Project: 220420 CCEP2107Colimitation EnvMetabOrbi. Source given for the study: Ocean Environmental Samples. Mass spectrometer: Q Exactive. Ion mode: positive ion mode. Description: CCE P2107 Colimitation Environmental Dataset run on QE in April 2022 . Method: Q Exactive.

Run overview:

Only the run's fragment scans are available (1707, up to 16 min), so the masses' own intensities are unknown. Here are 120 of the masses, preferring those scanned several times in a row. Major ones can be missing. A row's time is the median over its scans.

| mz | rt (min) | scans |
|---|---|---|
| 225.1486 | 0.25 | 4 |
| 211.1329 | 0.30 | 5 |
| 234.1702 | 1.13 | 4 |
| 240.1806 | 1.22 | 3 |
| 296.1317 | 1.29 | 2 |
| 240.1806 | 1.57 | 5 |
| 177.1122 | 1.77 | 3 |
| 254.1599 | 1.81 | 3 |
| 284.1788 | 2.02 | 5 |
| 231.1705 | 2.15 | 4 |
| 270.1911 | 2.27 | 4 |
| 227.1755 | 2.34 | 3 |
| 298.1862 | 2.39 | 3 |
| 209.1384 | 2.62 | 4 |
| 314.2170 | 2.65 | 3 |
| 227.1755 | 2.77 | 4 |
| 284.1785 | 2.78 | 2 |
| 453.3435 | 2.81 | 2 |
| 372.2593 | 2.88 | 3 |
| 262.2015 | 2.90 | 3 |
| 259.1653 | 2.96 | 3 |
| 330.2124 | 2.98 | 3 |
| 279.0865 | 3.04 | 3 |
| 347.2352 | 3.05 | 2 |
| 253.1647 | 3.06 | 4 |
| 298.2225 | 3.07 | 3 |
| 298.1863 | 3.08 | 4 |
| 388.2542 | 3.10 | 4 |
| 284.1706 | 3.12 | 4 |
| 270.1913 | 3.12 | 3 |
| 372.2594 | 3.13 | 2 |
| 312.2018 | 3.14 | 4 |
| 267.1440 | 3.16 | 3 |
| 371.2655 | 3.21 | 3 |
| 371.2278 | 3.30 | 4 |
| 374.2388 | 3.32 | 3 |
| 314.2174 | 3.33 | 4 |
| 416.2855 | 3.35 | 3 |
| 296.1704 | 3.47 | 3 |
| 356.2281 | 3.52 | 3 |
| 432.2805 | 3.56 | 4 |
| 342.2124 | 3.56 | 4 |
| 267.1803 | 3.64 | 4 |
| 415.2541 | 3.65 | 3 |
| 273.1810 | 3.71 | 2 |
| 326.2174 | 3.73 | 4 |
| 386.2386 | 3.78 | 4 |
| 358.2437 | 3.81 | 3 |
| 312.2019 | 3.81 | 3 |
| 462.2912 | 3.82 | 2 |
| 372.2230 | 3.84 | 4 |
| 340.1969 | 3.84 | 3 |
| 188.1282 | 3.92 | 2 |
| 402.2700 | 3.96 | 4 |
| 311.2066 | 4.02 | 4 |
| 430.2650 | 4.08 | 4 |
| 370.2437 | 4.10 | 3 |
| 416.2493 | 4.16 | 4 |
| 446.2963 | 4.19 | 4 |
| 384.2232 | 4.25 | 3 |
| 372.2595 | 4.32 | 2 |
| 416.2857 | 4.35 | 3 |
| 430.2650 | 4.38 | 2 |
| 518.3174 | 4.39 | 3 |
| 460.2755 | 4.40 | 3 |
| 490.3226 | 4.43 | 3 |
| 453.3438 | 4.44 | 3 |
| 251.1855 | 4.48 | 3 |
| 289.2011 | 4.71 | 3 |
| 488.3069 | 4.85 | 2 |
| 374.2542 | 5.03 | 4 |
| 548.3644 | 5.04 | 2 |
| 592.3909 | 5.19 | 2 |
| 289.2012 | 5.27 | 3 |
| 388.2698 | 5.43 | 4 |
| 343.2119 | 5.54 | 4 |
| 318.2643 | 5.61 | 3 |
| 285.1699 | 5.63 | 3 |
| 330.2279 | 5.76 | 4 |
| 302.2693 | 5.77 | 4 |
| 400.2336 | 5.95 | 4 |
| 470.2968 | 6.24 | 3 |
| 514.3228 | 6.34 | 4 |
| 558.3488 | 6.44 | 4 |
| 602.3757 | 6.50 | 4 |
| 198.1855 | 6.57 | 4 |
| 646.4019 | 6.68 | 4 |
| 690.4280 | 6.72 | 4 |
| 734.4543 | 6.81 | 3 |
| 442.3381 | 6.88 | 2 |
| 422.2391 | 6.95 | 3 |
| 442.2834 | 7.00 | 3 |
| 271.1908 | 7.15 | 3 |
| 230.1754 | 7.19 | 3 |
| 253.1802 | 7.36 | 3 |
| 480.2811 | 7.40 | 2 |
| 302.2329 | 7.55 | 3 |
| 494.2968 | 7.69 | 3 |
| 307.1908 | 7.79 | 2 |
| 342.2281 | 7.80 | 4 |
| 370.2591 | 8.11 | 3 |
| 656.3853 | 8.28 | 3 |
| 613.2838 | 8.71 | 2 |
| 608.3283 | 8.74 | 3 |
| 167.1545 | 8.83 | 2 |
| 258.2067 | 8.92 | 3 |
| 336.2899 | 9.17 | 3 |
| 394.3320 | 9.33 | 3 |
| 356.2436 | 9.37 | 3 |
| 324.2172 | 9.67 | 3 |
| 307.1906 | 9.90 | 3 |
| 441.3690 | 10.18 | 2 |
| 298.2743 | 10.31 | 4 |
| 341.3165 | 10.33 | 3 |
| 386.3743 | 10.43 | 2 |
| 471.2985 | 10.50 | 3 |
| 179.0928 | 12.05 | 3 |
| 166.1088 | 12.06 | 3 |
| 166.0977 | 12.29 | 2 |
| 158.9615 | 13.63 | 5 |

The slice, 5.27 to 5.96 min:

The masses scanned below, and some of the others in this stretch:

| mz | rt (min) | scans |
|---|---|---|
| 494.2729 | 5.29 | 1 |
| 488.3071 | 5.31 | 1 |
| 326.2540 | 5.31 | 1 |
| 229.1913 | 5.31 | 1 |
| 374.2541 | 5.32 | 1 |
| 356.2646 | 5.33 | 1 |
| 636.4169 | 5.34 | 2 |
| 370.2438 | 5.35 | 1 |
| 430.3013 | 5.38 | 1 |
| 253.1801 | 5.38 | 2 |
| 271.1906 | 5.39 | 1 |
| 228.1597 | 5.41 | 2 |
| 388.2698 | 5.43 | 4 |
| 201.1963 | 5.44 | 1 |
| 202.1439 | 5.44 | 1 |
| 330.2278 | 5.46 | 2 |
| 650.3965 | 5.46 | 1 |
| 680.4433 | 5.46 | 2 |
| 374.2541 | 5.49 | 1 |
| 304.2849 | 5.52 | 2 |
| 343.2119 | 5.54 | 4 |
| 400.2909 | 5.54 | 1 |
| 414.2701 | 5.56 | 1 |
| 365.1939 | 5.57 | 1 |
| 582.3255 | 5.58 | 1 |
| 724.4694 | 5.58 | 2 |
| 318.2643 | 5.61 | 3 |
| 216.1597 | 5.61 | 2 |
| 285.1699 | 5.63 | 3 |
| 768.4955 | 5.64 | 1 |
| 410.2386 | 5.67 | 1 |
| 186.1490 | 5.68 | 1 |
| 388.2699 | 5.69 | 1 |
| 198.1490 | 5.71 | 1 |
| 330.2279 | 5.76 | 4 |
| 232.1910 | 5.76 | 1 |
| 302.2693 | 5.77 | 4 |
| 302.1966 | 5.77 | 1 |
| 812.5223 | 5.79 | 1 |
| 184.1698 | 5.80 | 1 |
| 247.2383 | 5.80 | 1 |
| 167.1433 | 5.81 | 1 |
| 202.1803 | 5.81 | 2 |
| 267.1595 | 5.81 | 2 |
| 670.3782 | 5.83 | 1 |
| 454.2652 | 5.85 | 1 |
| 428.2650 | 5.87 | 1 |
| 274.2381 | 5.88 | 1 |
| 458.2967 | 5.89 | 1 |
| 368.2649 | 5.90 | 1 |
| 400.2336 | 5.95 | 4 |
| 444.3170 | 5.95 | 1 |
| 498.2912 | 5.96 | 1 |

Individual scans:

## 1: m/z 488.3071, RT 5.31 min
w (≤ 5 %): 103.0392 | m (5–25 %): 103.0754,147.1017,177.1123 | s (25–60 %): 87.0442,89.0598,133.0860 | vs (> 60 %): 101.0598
C21H46NO11+; most likely C21H42O11 as [M+NH4]+. No structure assigned.
Fragment ions: 177.1123: C8H17O4+ | 147.1017: C7H15O3+ | 103.0754: C5H11O2+ | 103.0392: C4H7O3+ | 101.0598: C5H9O2+ | 89.0598: C4H9O2+ | 87.0442: C4H7O2+

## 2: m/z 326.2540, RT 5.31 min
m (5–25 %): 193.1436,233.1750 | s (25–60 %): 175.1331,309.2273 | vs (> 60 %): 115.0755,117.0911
[M+NH4]+ of C15H32O6; a weak lead is PPG (5), CC(O)COC(C)COC(C)COC(C)COC(C)CO or something close to it. Class: Organooxygen compounds.
Fragment ions: 309.2273: C15H33O6+ (loss of NH3) | 233.1750: C12H25O4+ | 193.1436: C9H21O4+ (loss of C6H15NO2) | 175.1331: C9H19O3+ | 117.0911: C6H13O2+ | 115.0755: C6H11O2+
Possible structures for C15H32O6 [M+NH4]+ (probability): PPG (5), CC(O)COC(C)COC(C)COC(C)COC(C)CO: 33% | OCCCOCCCOCCCOCCCOCCCO: 22% | CC(O)COCC(C)OCC(C)OCC(C)OCC(C)O (in silico): 6% | CC(O)COC(C)COCC(C)OCC(C)OCC(C)O: 4% | CC(O)COCC(C)OC(C)COCC(C)OC(C)CO: 3% | something else: 32%

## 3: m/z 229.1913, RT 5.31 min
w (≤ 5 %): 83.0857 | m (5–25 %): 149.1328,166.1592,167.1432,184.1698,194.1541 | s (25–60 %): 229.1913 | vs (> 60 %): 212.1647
Ion formula C12H25N2O2+; adduct and structure open.
Fragment ions: 229.1913: C12H25N2O2+ precursor | 212.1647: C12H22NO2+ (loss of NH3) | 194.1541: C12H20NO+ (loss of H2O + NH3) | 184.1698: C11H22NO+ (loss of CH3NO) | 167.1432: C11H19O+ (loss of CH6N2O) | 166.1592: C11H20N+ (loss of CH5NO2) | 149.1328: C11H17+ | 83.0857: C6H11+ (loss of C6H14N2O2)
Possible structures (probability): Dodecanediamide, NC(=O)CCCCCCCCCCC(N)=O as [M+H]+: 44% | 2,9-dimethyldecanediamide, CC(CCCCCCC(C)C(N)=O)C(N)=O as [M+H]+: 6% | azacyclotridecane-2,13-dione, O=C1CCCCCCCCCCC(=O)N1 as [M+NH4]+: 4% | something else: 46%

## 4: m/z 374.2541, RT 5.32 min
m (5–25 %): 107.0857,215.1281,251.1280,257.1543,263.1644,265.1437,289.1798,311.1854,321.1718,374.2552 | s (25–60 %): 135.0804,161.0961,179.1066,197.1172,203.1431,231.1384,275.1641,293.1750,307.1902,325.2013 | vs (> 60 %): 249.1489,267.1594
Likely calcium adduct ion: CaC14H39N4O3Na+.

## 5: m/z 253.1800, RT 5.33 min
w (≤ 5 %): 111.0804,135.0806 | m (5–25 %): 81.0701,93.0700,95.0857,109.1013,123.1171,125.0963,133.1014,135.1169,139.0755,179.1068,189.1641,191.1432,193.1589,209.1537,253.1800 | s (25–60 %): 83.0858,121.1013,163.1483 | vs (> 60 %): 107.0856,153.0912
Ion formula C15H25O3+; adduct and structure open.
Fragment ions: 253.1800: C15H25O3+ precursor | 209.1537: C13H21O2+ (loss of C2H4O) | 193.1589: C13H21O+ (loss of C2H4O2) | 191.1432: C13H19O+ (loss of C2H6O2) | 189.1641: C14H21+ (loss of CH2O2 + H2O) | 179.1068: C11H15O2+ (loss of C4H10O) | 163.1483: C12H19+ (loss of C3H6O3) | 153.0912: C9H13O2+ (loss of C6H12O) | 139.0755: C8H11O2+ (loss of C7H14O) | 135.1169: C10H15+ (loss of C5H10O3) | 135.0806: C9H11O+ (loss of C6H14O2) | 125.0963: C8H13O+ (loss of C7H12O2) | 123.1171: C9H15+ (loss of C6H10O3) | 121.1013: C9H13+ (loss of C6H12O3) | 111.0804: C7H11O+ (loss of C8H14O2) | 109.1013: C8H13+ (loss of C7H12O3) | 107.0856: C8H11+ (loss of C7H14O3) | 95.0857: C7H11+ (loss of C8H14O3) | 93.0700: C7H9+ (loss of C8H16O3) | 83.0858: C6H11+ (loss of C9H14O3) | 81.0701: C6H9+ (loss of C9H16O3)

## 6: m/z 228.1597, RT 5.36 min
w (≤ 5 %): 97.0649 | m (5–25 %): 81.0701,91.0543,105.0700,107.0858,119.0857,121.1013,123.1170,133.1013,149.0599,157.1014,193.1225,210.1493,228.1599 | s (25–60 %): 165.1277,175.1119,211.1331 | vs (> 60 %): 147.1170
Ion formula C12H22NO3+; adduct and structure open.
Fragment ions: 228.1599: C12H22NO3+ precursor | 211.1331: C12H19O3+ (loss of NH3) | 210.1493: C12H20NO2+ (loss of H2O) | 193.1225: C12H17O2+ (loss of H2O + NH3) | 175.1119: C12H15O+ (loss of 2 H2O + NH3) | 165.1277: C11H17O+ (loss of CH5NO2) | 157.1014: C12H13+ | 147.1170: C11H15+ | 123.1170: C9H15+ (loss of C3H7NO3) | 121.1013: C9H13+ (loss of C3H9NO3) | 119.0857: C9H11+ | 107.0858: C8H11+ (loss of C4H11NO3) | 105.0700: C8H9+ | 97.0649: C6H9O+ (loss of C6H13NO2) | 91.0543: C7H7+ | 81.0701: C6H9+ (loss of C6H13NO3)

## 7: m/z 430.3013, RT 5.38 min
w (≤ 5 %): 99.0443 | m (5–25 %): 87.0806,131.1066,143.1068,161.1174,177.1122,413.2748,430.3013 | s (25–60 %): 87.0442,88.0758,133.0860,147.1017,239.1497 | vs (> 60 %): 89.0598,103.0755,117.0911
Ion formula C19H44NO9+; adduct and structure open. Class: Organooxygen compounds.
Fragment ions: 430.3013: C19H44NO9+ precursor | 413.2748: C19H41O9+ (loss of NH3) | 239.1497: C10H23O6+ (loss of C9H21NO3) | 177.1122: C8H17O4+ | 161.1174: C8H17O3+ | 147.1017: C7H15O3+ | 143.1068: C8H15O2+ | 131.1066: C7H15O2+ | 117.0911: C6H13O2+ | 103.0755: C5H11O2+ | 99.0443: C5H7O2+ | 89.0598: C4H9O2+ | 87.0806: C5H11O+ | 87.0442: C4H7O2+

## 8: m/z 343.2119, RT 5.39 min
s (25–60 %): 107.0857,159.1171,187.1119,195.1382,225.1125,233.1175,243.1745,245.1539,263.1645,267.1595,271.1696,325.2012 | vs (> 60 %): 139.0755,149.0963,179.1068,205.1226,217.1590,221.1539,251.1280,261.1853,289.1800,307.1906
Ion formula C18H31O6+; adduct and structure open.
Fragment ions: 325.2012: C18H29O5+ (loss of H2O) | 307.1906: C18H27O4+ (loss of 2 H2O) | 289.1800: C18H25O3+ (loss of 3 H2O) | 271.1696: C18H23O2+ | 267.1595: C15H23O4+ (loss of C3H8O2) | 263.1645: C16H23O3+ | 261.1853: C17H25O2+ | 245.1539: C16H21O2+ | 243.1745: C17H23O+ | 225.1125: C12H17O4+ (loss of C6H14O2) | 221.1539: C14H21O2+ (loss of C4H10O4) | 217.1590: C15H21O+ | 195.1382: C12H19O2+ (loss of C6H12O4) | 187.1119: C13H15O+ | 179.1068: C11H15O2+ (loss of C7H16O4) | 159.1171: C12H15+ | 149.0963: C10H13O+ (loss of C8H18O5) | 139.0755: C8H11O2+ | 107.0857: C8H11+

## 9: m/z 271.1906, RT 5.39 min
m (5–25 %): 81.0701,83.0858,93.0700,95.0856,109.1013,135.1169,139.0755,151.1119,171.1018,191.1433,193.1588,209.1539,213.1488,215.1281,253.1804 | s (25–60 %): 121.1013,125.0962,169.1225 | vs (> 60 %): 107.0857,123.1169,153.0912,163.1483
C15H27O4+; most likely C15H26O4 as [M+H]+. No structure assigned.
Fragment ions: 253.1804: C15H25O3+ (loss of H2O) | 215.1281: C11H19O4+ (loss of C4H8) | 213.1488: C12H21O3+ (loss of C3H6O) | 209.1539: C13H21O2+ (loss of C2H6O2) | 193.1588: C13H21O+ (loss of C2H6O3) | 191.1433: C13H19O+ | 171.1018: C9H15O3+ (loss of C6H12O) | 169.1225: C10H17O2+ (loss of C5H10O2) | 163.1483: C12H19+ (loss of C3H8O4) | 153.0912: C9H13O2+ (loss of C6H14O2) | 151.1119: C10H15O+ (loss of C5H12O3) | 139.0755: C8H11O2+ (loss of C7H16O2) | 135.1169: C10H15+ (loss of C5H12O4) | 125.0962: C8H13O+ (loss of C7H14O3) | 123.1169: C9H15+ (loss of C6H12O4) | 121.1013: C9H13+ (loss of C6H14O4) | 109.1013: C8H13+ (loss of C7H14O4) | 107.0857: C8H11+ (loss of C7H16O4) | 95.0856: C7H11+ (loss of C8H16O4) | 93.0700: C7H9+ (loss of C8H18O4) | 83.0858: C6H11+ (loss of C9H16O4) | 81.0701: C6H9+ (loss of C9H18O4)

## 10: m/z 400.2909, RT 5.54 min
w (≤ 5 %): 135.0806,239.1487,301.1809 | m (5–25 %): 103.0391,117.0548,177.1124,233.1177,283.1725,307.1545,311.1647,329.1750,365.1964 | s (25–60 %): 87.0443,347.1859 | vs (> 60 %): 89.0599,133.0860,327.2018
[M+NH4]+ of C18H38O8; best candidate, uncertain: CC(C)(C)OCCOCCOCCOCCOCCOCCOCCO.
Fragment ions: 327.2018: C14H31O8+ (loss of C4H11N) | 239.1487: C10H23O6+ (loss of C8H19NO2) | 177.1124: C8H17O4+ | 135.0806: C9H11O+ | 117.0548: C5H9O3+ | 103.0391: C4H7O3+ | 89.0599: C4H9O2+ | 87.0443: C4H7O2+
Possible structures for C18H38O8 [M+NH4]+ (probability): CC(C)(C)OCCOCCOCCOCCOCCOCCOCCO: 58% | CCC(C)OCCOCCOCCOCCOCCOCCOCCO: 5% | something else: 37%

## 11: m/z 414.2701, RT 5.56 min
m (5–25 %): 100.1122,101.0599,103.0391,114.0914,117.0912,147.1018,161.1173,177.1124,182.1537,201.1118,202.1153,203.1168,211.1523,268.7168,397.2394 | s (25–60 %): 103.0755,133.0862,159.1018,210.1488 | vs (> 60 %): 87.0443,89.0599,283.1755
Tentative composition C18H40NO9+.
Fragment ions: 283.1755: C12H27O7+ (loss of C6H13NO2) | 210.1488: C12H20NO2+ | 201.1118: C10H17O4+ | 182.1537: C11H20NO+ | 177.1124: C8H17O4+ | 161.1173: C8H17O3+ | 159.1018: C8H15O3+ | 147.1018: C7H15O3+ | 117.0912: C6H13O2+ | 114.0914: C6H12NO+ | 103.0755: C5H11O2+ | 103.0391: C4H7O3+ | 101.0599: C5H9O2+ | 100.1122: C6H14N+ | 89.0599: C4H9O2+ | 87.0443: C4H7O2+
Possible structures (probability): OCCOCCOCCN(CCOCCOCCO)CCOCCOCCO as [M+H]+: 29% | CC(C)(C)OC(=O)COCCOCCOCCOCCOCCOCCO as [M+NH4]+: 5% | something else: 66%

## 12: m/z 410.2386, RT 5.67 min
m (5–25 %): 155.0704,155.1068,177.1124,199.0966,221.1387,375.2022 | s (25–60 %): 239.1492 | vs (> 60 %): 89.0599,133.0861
Tentative composition C18H36NO9+.
Fragment ions: 375.2022: C18H31O8+ (loss of H2O + NH3) | 239.1492: C10H23O6+ (loss of C8H13NO3) | 221.1387: C10H21O5+ (loss of C8H15NO4) | 199.0966: C10H15O4+ | 177.1124: C8H17O4+ | 155.1068: C9H15O2+ | 155.0704: C8H11O3+ | 89.0599: C4H9O2+

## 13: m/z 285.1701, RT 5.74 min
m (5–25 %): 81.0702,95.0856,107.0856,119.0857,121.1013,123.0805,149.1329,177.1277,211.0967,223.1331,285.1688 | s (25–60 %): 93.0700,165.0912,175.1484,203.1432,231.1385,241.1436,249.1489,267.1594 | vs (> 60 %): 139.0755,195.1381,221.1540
Ion formula C15H25O5+; adduct and structure open.
Fragment ions: 285.1688: C15H25O5+ precursor | 267.1594: C15H23O4+ (loss of H2O) | 249.1489: C15H21O3+ (loss of 2 H2O) | 241.1436: C13H21O4+ (loss of C2H4O) | 231.1385: C15H19O2+ (loss of 3 H2O) | 223.1331: C13H19O3+ (loss of C2H6O2) | 221.1540: C14H21O2+ (loss of CH2O2 + H2O) | 211.0967: C11H15O4+ (loss of C4H10O) | 203.1432: C14H19O+ | 195.1381: C12H19O2+ (loss of C3H6O3) | 177.1277: C12H17O+ (loss of C3H8O4) | 175.1484: C13H19+ (loss of C2H6O5) | 165.0912: C10H13O2+ (loss of C5H12O3) | 149.1329: C11H17+ (loss of C4H8O5) | 139.0755: C8H11O2+ (loss of C7H14O3) | 123.0805: C8H11O+ (loss of C7H14O4) | 121.1013: C9H13+ (loss of C6H12O5) | 119.0857: C9H11+ (loss of C6H14O5) | 107.0856: C8H11+ (loss of C7H14O5) | 95.0856: C7H11+ (loss of C8H14O5) | 93.0700: C7H9+ (loss of C8H16O5) | 81.0702: C6H9+

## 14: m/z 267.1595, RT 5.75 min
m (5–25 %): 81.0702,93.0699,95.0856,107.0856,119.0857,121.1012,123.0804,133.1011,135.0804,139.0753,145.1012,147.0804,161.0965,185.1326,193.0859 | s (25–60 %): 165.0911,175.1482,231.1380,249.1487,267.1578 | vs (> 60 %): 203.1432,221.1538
Ion formula C15H23O4+; adduct and structure open.
Fragment ions: 267.1578: C15H23O4+ precursor | 249.1487: C15H21O3+ (loss of H2O) | 231.1380: C15H19O2+ (loss of 2 H2O) | 221.1538: C14H21O2+ (loss of CH2O2) | 203.1432: C14H19O+ (loss of CH2O2 + H2O) | 193.0859: C11H13O3+ (loss of C4H10O) | 185.1326: C14H17+ | 175.1482: C13H19+ (loss of C2H4O4) | 165.0911: C10H13O2+ (loss of C5H10O2) | 161.0965: C11H13O+ (loss of C4H10O3) | 147.0804: C10H11O+ (loss of C5H12O3) | 145.1012: C11H13+ (loss of C4H10O4) | 139.0753: C8H11O2+ (loss of C7H12O2) | 135.0804: C9H11O+ (loss of C6H12O3) | 123.0804: C8H11O+ (loss of C7H12O3) | 121.1012: C9H13+ (loss of C6H10O4) | 119.0857: C9H11+ (loss of C6H12O4) | 107.0856: C8H11+ (loss of C7H12O4) | 95.0856: C7H11+ (loss of C8H12O4) | 93.0699: C7H9+ (loss of C8H14O4) | 81.0702: C6H9+ (loss of C9H14O4)

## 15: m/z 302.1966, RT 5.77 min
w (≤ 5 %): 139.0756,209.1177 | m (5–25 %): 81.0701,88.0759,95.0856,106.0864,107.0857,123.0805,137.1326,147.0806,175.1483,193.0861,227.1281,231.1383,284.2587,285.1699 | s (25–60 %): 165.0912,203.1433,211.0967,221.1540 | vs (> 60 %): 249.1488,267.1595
C15H28NO5+; most likely C15H24O5 as [M+NH4]+. No structure assigned.
Fragment ions: 285.1699: C15H25O5+ (loss of NH3) | 267.1595: C15H23O4+ (loss of H2O + NH3) | 249.1488: C15H21O3+ (loss of 2 H2O + NH3) | 231.1383: C15H19O2+ | 227.1281: C12H19O4+ (loss of C3H9NO) | 221.1540: C14H21O2+ | 209.1177: C12H17O3+ | 203.1433: C14H19O+ | 175.1483: C13H19+ | 165.0912: C10H13O2+ | 147.0806: C10H11O+ | 139.0756: C8H11O2+ (loss of C7H17NO3) | 137.1326: C10H17+ (loss of C5H11NO5) | 123.0805: C8H11O+ (loss of C7H17NO4) | 107.0857: C8H11+ (loss of C7H17NO5) | 95.0856: C7H11+ | 81.0701: C6H9+

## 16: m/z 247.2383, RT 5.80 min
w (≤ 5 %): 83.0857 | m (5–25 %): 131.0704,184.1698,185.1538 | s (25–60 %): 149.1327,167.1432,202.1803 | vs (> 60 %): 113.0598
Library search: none. Tentative formulas, best first: C13H31N2O2+ 0.13. Precursor loses C2H7N to 202.1803.

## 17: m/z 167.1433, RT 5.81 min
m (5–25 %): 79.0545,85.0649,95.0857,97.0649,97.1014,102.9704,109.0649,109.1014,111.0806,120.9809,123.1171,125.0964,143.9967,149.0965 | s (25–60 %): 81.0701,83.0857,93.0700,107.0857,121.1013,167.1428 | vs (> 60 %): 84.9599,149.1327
Ion formula C11H19O+; adduct and structure open. May be an in-source fragment.
Fragment ions: 167.1428: C11H19O+ precursor | 149.1327: C11H17+ (loss of H2O) | 125.0964: C8H13O+ (loss of C3H6) | 123.1171: C9H15+ (loss of C2H4O) | 121.1013: C9H13+ (loss of C2H6O) | 111.0806: C7H11O+ (loss of C4H8) | 109.1014: C8H13+ (loss of C3H6O) | 109.0649: C7H9O+ (loss of C4H10) | 107.0857: C8H11+ (loss of C3H8O) | 97.1014: C7H13+ (loss of C4H6O) | 97.0649: C6H9O+ (loss of C5H10) | 95.0857: C7H11+ (loss of C4H8O) | 93.0700: C7H9+ (loss of C4H10O) | 85.0649: C5H9O+ (loss of C6H10) | 83.0857: C6H11+ (loss of C5H8O) | 81.0701: C6H9+ (loss of C5H10O) | 79.0545: C6H7+ (loss of C5H12O)

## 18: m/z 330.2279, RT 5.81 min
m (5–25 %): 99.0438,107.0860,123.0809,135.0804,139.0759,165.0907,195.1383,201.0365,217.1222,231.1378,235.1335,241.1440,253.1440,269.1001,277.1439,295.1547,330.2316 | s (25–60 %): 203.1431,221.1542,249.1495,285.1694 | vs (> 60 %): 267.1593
C17H32NO5+; most likely C17H28O5 as [M+NH4]+. No structure assigned.
Fragment ions: 330.2316: C17H32NO5+ precursor | 285.1694: C15H25O5+ (loss of C2H7N) | 267.1593: C15H23O4+ | 253.1440: C14H21O4+ | 249.1495: C15H21O3+ | 241.1440: C13H21O4+ (loss of C4H11NO) | 235.1335: C14H19O3+ | 231.1378: C15H19O2+ | 221.1542: C14H21O2+ | 217.1222: C14H17O2+ | 203.1431: C14H19O+ | 195.1383: C12H19O2+ (loss of C5H13NO3) | 165.0907: C10H13O2+ | 139.0759: C8H11O2+ (loss of C9H21NO3) | 135.0804: C9H11O+ | 123.0809: C8H11O+ | 107.0860: C8H11+ | 99.0438: C5H7O2+

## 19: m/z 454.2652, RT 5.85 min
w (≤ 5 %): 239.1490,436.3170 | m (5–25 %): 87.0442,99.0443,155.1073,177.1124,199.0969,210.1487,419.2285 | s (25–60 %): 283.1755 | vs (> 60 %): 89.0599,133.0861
Tentative composition C20H40NO10+.
Fragment ions: 419.2285: C20H35O9+ (loss of H2O + NH3) | 283.1755: C12H27O7+ (loss of C8H13NO3) | 239.1490: C10H23O6+ | 210.1487: C12H20NO2+ | 199.0969: C10H15O4+ | 177.1124: C8H17O4+ | 155.1073: C9H15O2+ | 99.0443: C5H7O2+ | 89.0599: C4H9O2+ | 87.0442: C4H7O2+

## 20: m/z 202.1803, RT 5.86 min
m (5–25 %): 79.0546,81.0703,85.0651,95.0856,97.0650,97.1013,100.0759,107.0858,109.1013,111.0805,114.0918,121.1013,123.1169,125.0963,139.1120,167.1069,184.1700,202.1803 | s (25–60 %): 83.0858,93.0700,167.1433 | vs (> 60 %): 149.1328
Ion formula C11H24NO2+; adduct and structure open.
Fragment ions: 202.1803: C11H24NO2+ precursor | 184.1700: C11H22NO+ (loss of H2O) | 167.1433: C11H19O+ (loss of H2O + NH3) | 149.1328: C11H17+ (loss of 2 H2O + NH3) | 139.1120: C9H15O+ | 125.0963: C8H13O+ | 123.1169: C9H15+ | 121.1013: C9H13+ | 114.0918: C6H12NO+ (loss of C5H12O) | 111.0805: C7H11O+ | 109.1013: C8H13+ | 107.0858: C8H11+ | 100.0759: C5H10NO+ (loss of C6H14O) | 97.1013: C7H13+ (loss of C4H11NO2) | 97.0650: C6H9O+ | 95.0856: C7H11+ | 93.0700: C7H9+ | 85.0651: C5H9O+ (loss of C6H15NO) | 83.0858: C6H11+ (loss of C5H13NO2) | 81.0703: C6H9+ | 79.0546: C6H7+

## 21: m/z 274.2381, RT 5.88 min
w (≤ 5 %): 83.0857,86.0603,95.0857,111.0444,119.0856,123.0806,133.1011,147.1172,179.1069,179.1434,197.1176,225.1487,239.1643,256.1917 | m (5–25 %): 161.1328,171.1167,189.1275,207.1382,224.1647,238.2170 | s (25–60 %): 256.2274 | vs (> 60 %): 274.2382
C15H32NO3+; most likely C15H31NO3 as [M+H]+. No structure assigned.

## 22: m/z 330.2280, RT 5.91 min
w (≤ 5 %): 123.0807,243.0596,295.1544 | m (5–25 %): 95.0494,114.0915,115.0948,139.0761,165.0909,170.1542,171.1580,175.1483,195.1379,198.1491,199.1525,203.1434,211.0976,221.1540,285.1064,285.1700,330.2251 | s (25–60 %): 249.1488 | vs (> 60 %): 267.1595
[M+NH4]+ of C17H28O5; best candidate, uncertain: Arteether, CCOC1OC2OC3(C)CCC4C(C)CCC(C1C)C24OO3.
Fragment ions: 330.2251: C17H32NO5+ precursor | 285.1700: C15H25O5+ (loss of C2H7N) | 267.1595: C15H23O4+ | 249.1488: C15H21O3+ | 221.1540: C14H21O2+ | 203.1434: C14H19O+ | 198.1491: C11H20NO2+ (loss of C6H12O3) | 195.1379: C12H19O2+ (loss of C5H13NO3) | 175.1483: C13H19+ | 170.1542: C10H20NO+ (loss of C7H12O4) | 165.0909: C10H13O2+ | 139.0761: C8H11O2+ (loss of C9H21NO3) | 123.0807: C8H11O+ | 95.0494: C6H7O+
Possible structures for C17H28O5 [M+NH4]+ (probability): Arteether, CCOC1OC2OC3(C)CCC4C(C)CCC(C1C)C24OO3: 61% | ethyl 4,5-dioxo-2,3-dipentyloxolane-2-carboxylate, CCCCCC1C(=O)C(=O)OC1(CCCCC)C(=O)OCC: 5% | CCOC1CC2C(C)CCC3C(C)COC4OC1(C)OOC432: 4% | something else: 30%

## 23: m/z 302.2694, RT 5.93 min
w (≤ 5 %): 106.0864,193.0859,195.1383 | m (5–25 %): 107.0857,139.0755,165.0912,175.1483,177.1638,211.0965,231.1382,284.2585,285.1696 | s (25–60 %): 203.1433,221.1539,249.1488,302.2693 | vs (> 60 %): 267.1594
Tentative composition C17H36NO3+. Much of the strong signal is not assigned to this ion.

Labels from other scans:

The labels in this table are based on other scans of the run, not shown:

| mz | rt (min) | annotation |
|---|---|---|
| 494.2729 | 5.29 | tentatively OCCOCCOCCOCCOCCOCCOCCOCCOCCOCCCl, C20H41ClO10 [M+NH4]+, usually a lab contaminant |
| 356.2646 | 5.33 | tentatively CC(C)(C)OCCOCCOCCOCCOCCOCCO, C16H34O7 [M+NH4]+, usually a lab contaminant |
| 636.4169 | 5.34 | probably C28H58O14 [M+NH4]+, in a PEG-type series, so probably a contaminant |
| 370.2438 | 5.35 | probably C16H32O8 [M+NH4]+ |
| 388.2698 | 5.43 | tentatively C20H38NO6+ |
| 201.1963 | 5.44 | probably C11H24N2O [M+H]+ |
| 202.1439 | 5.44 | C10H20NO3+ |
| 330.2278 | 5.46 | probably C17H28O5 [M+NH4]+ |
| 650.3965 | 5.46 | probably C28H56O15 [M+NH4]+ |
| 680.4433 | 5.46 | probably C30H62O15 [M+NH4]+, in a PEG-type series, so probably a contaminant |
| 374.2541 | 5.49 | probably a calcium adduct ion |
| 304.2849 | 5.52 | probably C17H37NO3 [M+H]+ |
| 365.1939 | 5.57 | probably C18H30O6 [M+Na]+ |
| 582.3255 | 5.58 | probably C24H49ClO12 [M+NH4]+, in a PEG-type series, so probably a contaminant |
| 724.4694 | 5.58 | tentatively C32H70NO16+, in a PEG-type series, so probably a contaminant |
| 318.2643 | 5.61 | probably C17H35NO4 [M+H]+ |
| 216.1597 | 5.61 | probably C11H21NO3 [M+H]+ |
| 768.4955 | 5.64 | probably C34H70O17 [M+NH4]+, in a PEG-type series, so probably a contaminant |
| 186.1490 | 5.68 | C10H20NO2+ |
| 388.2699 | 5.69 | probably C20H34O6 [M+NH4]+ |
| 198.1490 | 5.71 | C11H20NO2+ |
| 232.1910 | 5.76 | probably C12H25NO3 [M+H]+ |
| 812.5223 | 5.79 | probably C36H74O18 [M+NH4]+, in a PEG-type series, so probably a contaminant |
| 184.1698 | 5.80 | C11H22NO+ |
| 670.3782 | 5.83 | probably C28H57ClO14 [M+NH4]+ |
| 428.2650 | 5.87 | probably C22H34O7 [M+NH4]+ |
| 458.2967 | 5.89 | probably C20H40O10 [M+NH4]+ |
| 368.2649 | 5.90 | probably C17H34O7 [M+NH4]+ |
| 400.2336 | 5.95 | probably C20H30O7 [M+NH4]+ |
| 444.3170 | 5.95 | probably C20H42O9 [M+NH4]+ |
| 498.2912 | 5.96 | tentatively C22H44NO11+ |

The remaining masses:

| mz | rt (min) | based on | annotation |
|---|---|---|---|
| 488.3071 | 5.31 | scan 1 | probably C21H42O11 [M+NH4]+, in a PEG-type series, so probably a contaminant |
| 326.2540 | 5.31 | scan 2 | tentatively PPG (5) or an isomer, C15H32O6 [M+NH4]+, usually a lab contaminant |
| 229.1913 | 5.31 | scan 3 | C12H25N2O2+ |
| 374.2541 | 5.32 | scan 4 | probably a calcium adduct ion |
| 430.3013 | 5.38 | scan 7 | C19H44NO9+ |
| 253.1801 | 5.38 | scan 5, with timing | probably [M+H-H2O]+ of the molecule that gives 271.1906 (C15H26O4) |
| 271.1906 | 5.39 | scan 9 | probably C15H26O4 [M+H]+ |
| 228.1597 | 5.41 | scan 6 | C12H22NO3+ |
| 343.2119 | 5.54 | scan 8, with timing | probably [M+H]+ of the molecule that gives 365.1939 (C18H30O6) |
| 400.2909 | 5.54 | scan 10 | tentatively CC(C)(C)OCCOCCOCCOCCOCCOCCOCCO, C18H38O8 [M+NH4]+, usually a lab contaminant |
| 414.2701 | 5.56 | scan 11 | tentatively C18H40NO9+ |
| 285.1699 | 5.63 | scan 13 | C15H25O5+ |
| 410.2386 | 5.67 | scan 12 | tentatively C18H36NO9+ |
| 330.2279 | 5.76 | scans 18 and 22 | tentatively Arteether, C17H28O5 [M+NH4]+ |
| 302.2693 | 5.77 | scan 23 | tentatively C17H36NO3+ (the spectrum may be mixed) |
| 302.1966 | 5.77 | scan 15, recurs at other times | probably C15H24O5 [M+NH4]+ (perhaps background, or a peak's tail) |
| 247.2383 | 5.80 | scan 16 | not assigned |
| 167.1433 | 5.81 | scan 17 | C11H19O+ |
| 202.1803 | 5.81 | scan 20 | C11H24NO2+ |
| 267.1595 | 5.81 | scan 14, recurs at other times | C15H23O4+ (perhaps background, or a peak's tail) |
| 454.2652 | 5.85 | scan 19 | tentatively C20H40NO10+ |
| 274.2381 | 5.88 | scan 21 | probably C15H31NO3 [M+H]+ |

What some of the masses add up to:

- At 5.39 min, 2 masses probably come from one molecule, C15H26O4: 271.1906 [M+H]+ and 253.1801 [M+H-H2O]+.
- At 5.57 min, 2 masses probably come from one molecule, C18H30O6: 365.1939 [M+Na]+ and 343.2119 [M+H]+.